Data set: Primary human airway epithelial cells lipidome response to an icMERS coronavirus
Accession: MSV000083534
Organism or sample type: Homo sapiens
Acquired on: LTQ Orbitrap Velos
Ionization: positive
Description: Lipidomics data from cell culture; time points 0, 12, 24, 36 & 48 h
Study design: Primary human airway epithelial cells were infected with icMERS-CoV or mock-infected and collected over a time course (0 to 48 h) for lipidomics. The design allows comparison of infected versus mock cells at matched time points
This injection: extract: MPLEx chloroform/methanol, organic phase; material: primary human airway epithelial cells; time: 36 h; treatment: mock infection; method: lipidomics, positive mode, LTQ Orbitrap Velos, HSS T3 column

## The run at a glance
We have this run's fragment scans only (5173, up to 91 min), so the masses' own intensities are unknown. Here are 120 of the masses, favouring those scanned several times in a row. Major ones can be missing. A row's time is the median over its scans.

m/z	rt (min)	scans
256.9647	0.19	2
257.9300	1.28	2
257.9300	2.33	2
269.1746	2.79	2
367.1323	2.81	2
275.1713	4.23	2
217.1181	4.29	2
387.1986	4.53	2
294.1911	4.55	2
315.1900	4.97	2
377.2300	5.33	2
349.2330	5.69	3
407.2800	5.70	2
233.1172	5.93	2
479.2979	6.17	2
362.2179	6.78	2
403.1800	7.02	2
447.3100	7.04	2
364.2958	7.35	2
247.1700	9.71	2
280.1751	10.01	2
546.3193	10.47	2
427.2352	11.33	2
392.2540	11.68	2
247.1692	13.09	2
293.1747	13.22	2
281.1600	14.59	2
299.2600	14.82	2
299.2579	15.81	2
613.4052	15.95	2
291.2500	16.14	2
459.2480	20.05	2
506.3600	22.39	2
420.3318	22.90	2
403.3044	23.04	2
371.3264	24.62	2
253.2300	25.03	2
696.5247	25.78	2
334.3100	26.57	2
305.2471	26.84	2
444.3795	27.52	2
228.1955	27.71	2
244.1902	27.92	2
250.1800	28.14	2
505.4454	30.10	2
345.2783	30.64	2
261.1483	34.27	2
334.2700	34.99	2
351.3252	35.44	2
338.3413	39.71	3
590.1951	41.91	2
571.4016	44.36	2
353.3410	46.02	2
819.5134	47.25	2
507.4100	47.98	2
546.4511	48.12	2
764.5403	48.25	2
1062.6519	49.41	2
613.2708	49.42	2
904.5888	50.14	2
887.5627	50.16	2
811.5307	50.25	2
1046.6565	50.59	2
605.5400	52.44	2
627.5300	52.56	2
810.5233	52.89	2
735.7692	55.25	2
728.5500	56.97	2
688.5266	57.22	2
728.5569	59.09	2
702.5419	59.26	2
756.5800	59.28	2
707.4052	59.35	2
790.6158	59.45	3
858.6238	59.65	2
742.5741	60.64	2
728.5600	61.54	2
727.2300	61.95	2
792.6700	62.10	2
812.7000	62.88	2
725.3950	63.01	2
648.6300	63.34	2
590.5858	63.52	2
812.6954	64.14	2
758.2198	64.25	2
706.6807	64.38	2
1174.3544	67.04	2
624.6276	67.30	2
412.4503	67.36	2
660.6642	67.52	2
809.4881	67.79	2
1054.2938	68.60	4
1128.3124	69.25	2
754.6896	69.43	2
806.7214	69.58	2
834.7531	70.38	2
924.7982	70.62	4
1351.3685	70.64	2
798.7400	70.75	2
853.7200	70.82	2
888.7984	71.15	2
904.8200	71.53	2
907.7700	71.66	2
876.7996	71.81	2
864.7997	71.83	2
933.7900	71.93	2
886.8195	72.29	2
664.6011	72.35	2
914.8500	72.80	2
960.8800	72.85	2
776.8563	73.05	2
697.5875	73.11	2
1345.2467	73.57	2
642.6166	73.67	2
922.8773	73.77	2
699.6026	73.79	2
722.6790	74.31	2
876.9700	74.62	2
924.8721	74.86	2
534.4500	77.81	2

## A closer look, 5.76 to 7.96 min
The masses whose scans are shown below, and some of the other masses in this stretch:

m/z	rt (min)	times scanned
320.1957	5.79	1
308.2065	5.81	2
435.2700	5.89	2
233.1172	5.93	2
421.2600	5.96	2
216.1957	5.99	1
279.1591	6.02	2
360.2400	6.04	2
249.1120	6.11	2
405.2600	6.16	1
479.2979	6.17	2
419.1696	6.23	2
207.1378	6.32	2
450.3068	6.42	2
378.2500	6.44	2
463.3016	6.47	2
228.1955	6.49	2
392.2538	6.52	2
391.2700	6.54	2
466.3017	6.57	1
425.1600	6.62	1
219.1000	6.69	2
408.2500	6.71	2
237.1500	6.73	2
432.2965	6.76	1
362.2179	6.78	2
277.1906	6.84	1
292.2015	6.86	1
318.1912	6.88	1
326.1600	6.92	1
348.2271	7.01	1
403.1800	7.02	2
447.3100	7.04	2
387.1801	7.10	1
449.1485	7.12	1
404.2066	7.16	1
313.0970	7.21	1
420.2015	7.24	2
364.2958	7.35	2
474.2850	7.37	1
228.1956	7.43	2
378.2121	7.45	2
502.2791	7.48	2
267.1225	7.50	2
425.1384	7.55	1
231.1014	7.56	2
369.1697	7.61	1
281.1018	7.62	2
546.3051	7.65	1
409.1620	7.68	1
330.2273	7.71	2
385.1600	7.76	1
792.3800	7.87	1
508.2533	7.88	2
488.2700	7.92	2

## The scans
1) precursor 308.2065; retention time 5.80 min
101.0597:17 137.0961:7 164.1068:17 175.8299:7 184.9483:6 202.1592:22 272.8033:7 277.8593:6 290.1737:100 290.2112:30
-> By mass alone: 101.0597 C5H9O2+.

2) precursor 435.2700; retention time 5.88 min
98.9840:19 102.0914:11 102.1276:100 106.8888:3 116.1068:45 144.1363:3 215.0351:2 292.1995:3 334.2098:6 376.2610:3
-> By mass alone: 116.1068 C6H14NO+, 102.1276 C6H16N+, 102.0914 C5H12NO+.

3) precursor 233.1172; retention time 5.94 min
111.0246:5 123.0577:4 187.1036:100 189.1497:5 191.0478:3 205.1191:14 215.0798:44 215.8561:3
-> Composition C14H17O3+; not identified further. A better scan would help confirm this. Some main peaks are unassigned, so the spectrum may be mixed.

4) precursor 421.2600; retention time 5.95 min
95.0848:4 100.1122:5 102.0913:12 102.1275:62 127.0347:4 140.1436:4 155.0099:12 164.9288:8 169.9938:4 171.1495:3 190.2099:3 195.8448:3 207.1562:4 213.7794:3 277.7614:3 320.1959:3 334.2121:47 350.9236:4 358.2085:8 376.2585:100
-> By mass alone: 102.1275 C6H16N+, 102.0913 C5H12NO+, 100.1122 C6H14N+.

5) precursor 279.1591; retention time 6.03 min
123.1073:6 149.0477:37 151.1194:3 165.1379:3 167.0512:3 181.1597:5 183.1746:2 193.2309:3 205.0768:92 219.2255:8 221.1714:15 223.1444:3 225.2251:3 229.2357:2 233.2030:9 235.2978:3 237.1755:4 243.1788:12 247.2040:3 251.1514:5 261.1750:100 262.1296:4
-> Composition C16H23O4+; not identified further. A better scan would help confirm this. Some main peaks are unassigned, so the spectrum may be mixed.

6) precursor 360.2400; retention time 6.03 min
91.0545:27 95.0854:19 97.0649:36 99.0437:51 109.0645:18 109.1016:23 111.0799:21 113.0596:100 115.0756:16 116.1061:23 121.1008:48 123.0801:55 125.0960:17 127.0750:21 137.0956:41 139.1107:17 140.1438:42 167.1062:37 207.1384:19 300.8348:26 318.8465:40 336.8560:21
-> By mass alone: 140.1438 C9H18N+, 125.0960 C8H13O+, 121.1008 C9H13+, 115.0756 C6H11O2+, 113.0596 C6H9O2+, 109.1016 C8H13+, 109.0645 C7H9O+, 97.0649 C6H9O+, 95.0854 C7H11+, 91.0545 C7H7+.

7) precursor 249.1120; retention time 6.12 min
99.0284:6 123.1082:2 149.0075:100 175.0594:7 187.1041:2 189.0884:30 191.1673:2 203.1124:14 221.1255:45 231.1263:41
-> Composition C14H17O4+; not identified further. A better scan would help confirm this. Some main peaks are unassigned, so the spectrum may be mixed.

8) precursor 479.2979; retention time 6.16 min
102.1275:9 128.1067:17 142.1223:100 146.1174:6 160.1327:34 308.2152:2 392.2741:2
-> By mass alone: 146.1174 C7H16NO2+, 142.1223 C8H16NO+, 128.1067 C7H14NO+, 102.1275 C6H16N+.

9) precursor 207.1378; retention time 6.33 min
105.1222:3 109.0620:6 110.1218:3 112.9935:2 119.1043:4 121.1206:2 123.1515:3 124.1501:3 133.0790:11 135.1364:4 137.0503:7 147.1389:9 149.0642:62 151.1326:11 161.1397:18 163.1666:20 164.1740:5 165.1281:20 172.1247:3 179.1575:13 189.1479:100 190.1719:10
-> Composition C13H19O2+; not identified further. A better scan would help confirm this. Some main peaks are unassigned, so the spectrum may be mixed.

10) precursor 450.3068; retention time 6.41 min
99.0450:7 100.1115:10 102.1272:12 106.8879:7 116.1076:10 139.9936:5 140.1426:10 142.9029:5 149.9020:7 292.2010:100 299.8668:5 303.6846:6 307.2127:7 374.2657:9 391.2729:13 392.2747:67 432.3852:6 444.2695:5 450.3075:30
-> By mass alone: 140.1426 C9H18N+, 102.1272 C6H16N+, 100.1115 C6H14N+.

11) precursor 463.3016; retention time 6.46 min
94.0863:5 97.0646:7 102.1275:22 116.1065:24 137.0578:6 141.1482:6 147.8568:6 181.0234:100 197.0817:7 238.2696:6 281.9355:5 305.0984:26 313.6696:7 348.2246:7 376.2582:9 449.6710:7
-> By mass alone: 102.1275 C6H16N+, 97.0646 C6H9O+.

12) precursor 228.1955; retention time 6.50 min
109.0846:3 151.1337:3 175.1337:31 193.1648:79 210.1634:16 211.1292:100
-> Composition C13H26NO2+; not identified further. A better scan would help confirm this. Some main peaks are unassigned, so the spectrum may be mixed.

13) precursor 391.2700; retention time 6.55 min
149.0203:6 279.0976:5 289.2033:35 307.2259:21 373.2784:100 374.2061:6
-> Composition C21H35N4O3+; not identified further. A better scan would help confirm this. Some main peaks are unassigned, so the spectrum may be mixed.

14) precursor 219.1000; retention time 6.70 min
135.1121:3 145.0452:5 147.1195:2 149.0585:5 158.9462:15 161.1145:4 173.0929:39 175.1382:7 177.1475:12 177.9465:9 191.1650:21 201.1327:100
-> Composition C13H15O3+; not identified further. A better scan would help confirm this. Some main peaks are unassigned, so the spectrum may be mixed.

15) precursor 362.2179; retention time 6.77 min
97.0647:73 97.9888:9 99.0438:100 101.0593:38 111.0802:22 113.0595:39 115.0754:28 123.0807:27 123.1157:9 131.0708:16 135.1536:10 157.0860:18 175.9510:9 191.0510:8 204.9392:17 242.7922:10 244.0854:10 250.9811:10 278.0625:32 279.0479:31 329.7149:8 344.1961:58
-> C17H32NO7+; most likely C17H28O7 as [M+NH4]+. No structure assigned. A better scan would help confirm this.
Peaks:
  97.0647 C6H9O+
  99.0438 C5H7O2+
  101.0593 C5H9O2+
  111.0802 C7H11O+
  113.0595 C6H9O2+
  115.0754 C6H11O2+
  123.0807 C8H11O+
  123.1157 C9H15+
  131.0708 C6H11O3+
  157.0860 C8H13O3+

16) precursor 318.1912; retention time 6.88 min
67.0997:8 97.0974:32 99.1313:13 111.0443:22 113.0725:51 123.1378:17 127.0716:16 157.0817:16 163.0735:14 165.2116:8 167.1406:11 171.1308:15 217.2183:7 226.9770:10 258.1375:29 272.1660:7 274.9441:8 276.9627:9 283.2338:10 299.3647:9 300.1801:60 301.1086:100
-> Losses from the precursor: H2O to 300.1801. By mass alone: 111.0443 C6H7O2+.

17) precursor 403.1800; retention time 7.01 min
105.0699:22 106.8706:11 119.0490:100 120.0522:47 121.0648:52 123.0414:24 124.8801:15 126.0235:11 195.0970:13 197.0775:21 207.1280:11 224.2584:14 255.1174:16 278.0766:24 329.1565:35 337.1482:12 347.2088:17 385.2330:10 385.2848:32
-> By mass alone: 121.0648 C8H9O+, 105.0699 C8H9+.

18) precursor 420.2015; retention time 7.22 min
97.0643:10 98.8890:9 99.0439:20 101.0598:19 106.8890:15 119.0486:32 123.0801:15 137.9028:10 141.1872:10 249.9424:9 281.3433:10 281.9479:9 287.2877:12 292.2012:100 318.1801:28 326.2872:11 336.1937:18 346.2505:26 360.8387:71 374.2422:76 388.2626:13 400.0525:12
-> By mass alone: 101.0598 C5H9O2+, 99.0439 C5H7O2+.

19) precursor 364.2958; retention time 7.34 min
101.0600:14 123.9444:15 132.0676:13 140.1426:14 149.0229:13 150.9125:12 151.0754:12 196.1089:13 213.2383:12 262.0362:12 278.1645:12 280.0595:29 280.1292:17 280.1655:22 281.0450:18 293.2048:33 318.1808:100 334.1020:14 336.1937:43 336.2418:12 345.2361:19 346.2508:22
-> By mass alone: 140.1426 C9H18N+, 101.0600 C5H9O2+.

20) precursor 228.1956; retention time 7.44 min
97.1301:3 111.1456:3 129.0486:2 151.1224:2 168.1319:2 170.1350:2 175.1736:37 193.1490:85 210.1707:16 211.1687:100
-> Composition C13H26NO2+; not identified further. A better scan would help confirm this. Some main peaks are unassigned, so the spectrum may be mixed.

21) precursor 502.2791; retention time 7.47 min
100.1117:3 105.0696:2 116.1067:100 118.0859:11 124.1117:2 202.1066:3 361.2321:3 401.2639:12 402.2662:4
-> By mass alone: 118.0859 C5H12NO2+, 116.1067 C6H14NO+.

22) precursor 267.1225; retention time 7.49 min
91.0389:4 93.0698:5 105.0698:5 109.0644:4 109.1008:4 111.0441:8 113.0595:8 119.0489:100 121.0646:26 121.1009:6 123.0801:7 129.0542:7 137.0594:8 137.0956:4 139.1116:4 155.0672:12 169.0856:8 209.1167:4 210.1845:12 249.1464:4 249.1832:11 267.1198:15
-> Best ion formula, uncertain: C14H19O5+.
Peaks:
  91.0389 C3H7O3+ (loss of C11H12O2)
  93.0698 C7H9+ (loss of C7H10O5)
  105.0698 C8H9+ (loss of C6H10O5)
  109.1008 C8H13+ (loss of C6H6O5)
  111.0441 C6H7O2+ (loss of C8H12O3)
  113.0595 C6H9O2+ (loss of C8H10O3)
  119.0489 C8H7O+ (loss of C6H12O4)
  121.0646 C8H9O+ (loss of C6H10O4)
  121.1009 C9H13+ (loss of C5H6O5)
  123.0801 C8H11O+ (loss of C6H8O4)
  129.0542 C6H9O3+ (loss of C8H10O2)
  137.0594 C8H9O2+ (loss of C6H10O3)
  137.0956 C9H13O+ (loss of C5H6O4)
  139.1116 C9H15O+ (loss of C5H4O4)
  169.0856 C9H13O3+ (loss of C5H6O2)
  209.1167 C12H17O3+ (loss of C2H2O2)
  267.1198 C14H19O5+ (precursor)

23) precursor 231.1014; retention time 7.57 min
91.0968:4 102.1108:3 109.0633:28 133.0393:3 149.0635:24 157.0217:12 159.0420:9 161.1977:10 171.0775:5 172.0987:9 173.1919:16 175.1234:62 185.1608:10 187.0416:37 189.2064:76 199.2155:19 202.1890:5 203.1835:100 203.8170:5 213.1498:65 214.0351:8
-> Composition C14H15O3+; not identified further. A better scan would help confirm this. Some main peaks are unassigned, so the spectrum may be mixed.

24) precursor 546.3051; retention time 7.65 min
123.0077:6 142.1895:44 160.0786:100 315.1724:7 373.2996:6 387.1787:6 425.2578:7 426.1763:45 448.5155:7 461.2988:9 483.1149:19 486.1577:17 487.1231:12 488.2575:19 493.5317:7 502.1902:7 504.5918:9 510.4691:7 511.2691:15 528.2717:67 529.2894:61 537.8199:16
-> Losses from the precursor: H2O + NH3 to 511.2691.

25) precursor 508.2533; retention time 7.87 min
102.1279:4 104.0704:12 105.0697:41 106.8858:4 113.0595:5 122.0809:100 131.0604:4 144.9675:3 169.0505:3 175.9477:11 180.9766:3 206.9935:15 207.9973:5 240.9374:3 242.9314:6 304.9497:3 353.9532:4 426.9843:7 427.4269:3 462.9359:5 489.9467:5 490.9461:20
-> By mass alone: 122.0809 C4H12NO3+, 105.0697 C8H9+, 104.0704 C4H10NO2+.

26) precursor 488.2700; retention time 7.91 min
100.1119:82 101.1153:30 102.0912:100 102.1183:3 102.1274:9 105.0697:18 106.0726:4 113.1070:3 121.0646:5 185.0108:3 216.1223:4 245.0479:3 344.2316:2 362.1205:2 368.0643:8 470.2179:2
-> By mass alone: 105.0697 C8H9+, 102.1274 C6H16N+, 102.0912 C5H12NO+, 100.1119 C6H14N+.

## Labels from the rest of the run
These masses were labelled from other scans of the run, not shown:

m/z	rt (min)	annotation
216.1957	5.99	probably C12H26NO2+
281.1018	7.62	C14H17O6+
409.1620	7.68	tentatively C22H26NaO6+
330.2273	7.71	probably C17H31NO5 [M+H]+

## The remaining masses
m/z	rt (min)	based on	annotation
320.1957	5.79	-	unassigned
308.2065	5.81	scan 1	unassigned
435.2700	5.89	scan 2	unassigned
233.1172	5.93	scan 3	probably C14H17O3+ (the spectrum may be mixed)
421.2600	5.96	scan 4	unassigned
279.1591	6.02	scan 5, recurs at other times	probably C16H23O4+ (the spectrum may be mixed) (perhaps background, or a peak's tail)
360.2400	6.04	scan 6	unassigned
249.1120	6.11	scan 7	probably C14H17O4+ (the spectrum may be mixed)
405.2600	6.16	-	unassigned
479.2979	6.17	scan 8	unassigned
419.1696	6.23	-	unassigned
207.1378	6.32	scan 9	probably C13H19O2+ (the spectrum may be mixed)
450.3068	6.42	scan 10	unassigned
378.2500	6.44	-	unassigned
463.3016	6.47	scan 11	unassigned
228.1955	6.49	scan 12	probably C13H26NO2+ (the spectrum may be mixed)
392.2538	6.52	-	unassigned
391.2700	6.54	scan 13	probably C21H35N4O3+ (the spectrum may be mixed)
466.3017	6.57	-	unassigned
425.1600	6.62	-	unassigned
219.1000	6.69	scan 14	probably C13H15O3+ (the spectrum may be mixed)
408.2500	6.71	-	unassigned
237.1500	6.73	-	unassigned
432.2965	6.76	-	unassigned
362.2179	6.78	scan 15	probably C17H28O7 [M+NH4]+
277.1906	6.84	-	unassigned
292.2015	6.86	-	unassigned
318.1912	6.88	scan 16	unassigned
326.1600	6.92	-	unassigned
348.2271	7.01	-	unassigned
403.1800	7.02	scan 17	unassigned
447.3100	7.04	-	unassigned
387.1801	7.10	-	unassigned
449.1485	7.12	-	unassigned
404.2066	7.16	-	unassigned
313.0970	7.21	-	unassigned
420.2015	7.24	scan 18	unassigned
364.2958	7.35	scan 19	unassigned
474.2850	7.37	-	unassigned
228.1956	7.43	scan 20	probably C13H26NO2+ (the spectrum may be mixed)
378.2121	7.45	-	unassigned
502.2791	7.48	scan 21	unassigned
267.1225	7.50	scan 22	tentatively C14H19O5+
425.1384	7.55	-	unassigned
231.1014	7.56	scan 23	probably C14H15O3+ (the spectrum may be mixed)
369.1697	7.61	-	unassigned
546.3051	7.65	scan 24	unassigned
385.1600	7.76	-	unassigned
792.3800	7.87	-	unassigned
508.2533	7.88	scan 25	unassigned
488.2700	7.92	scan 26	unassigned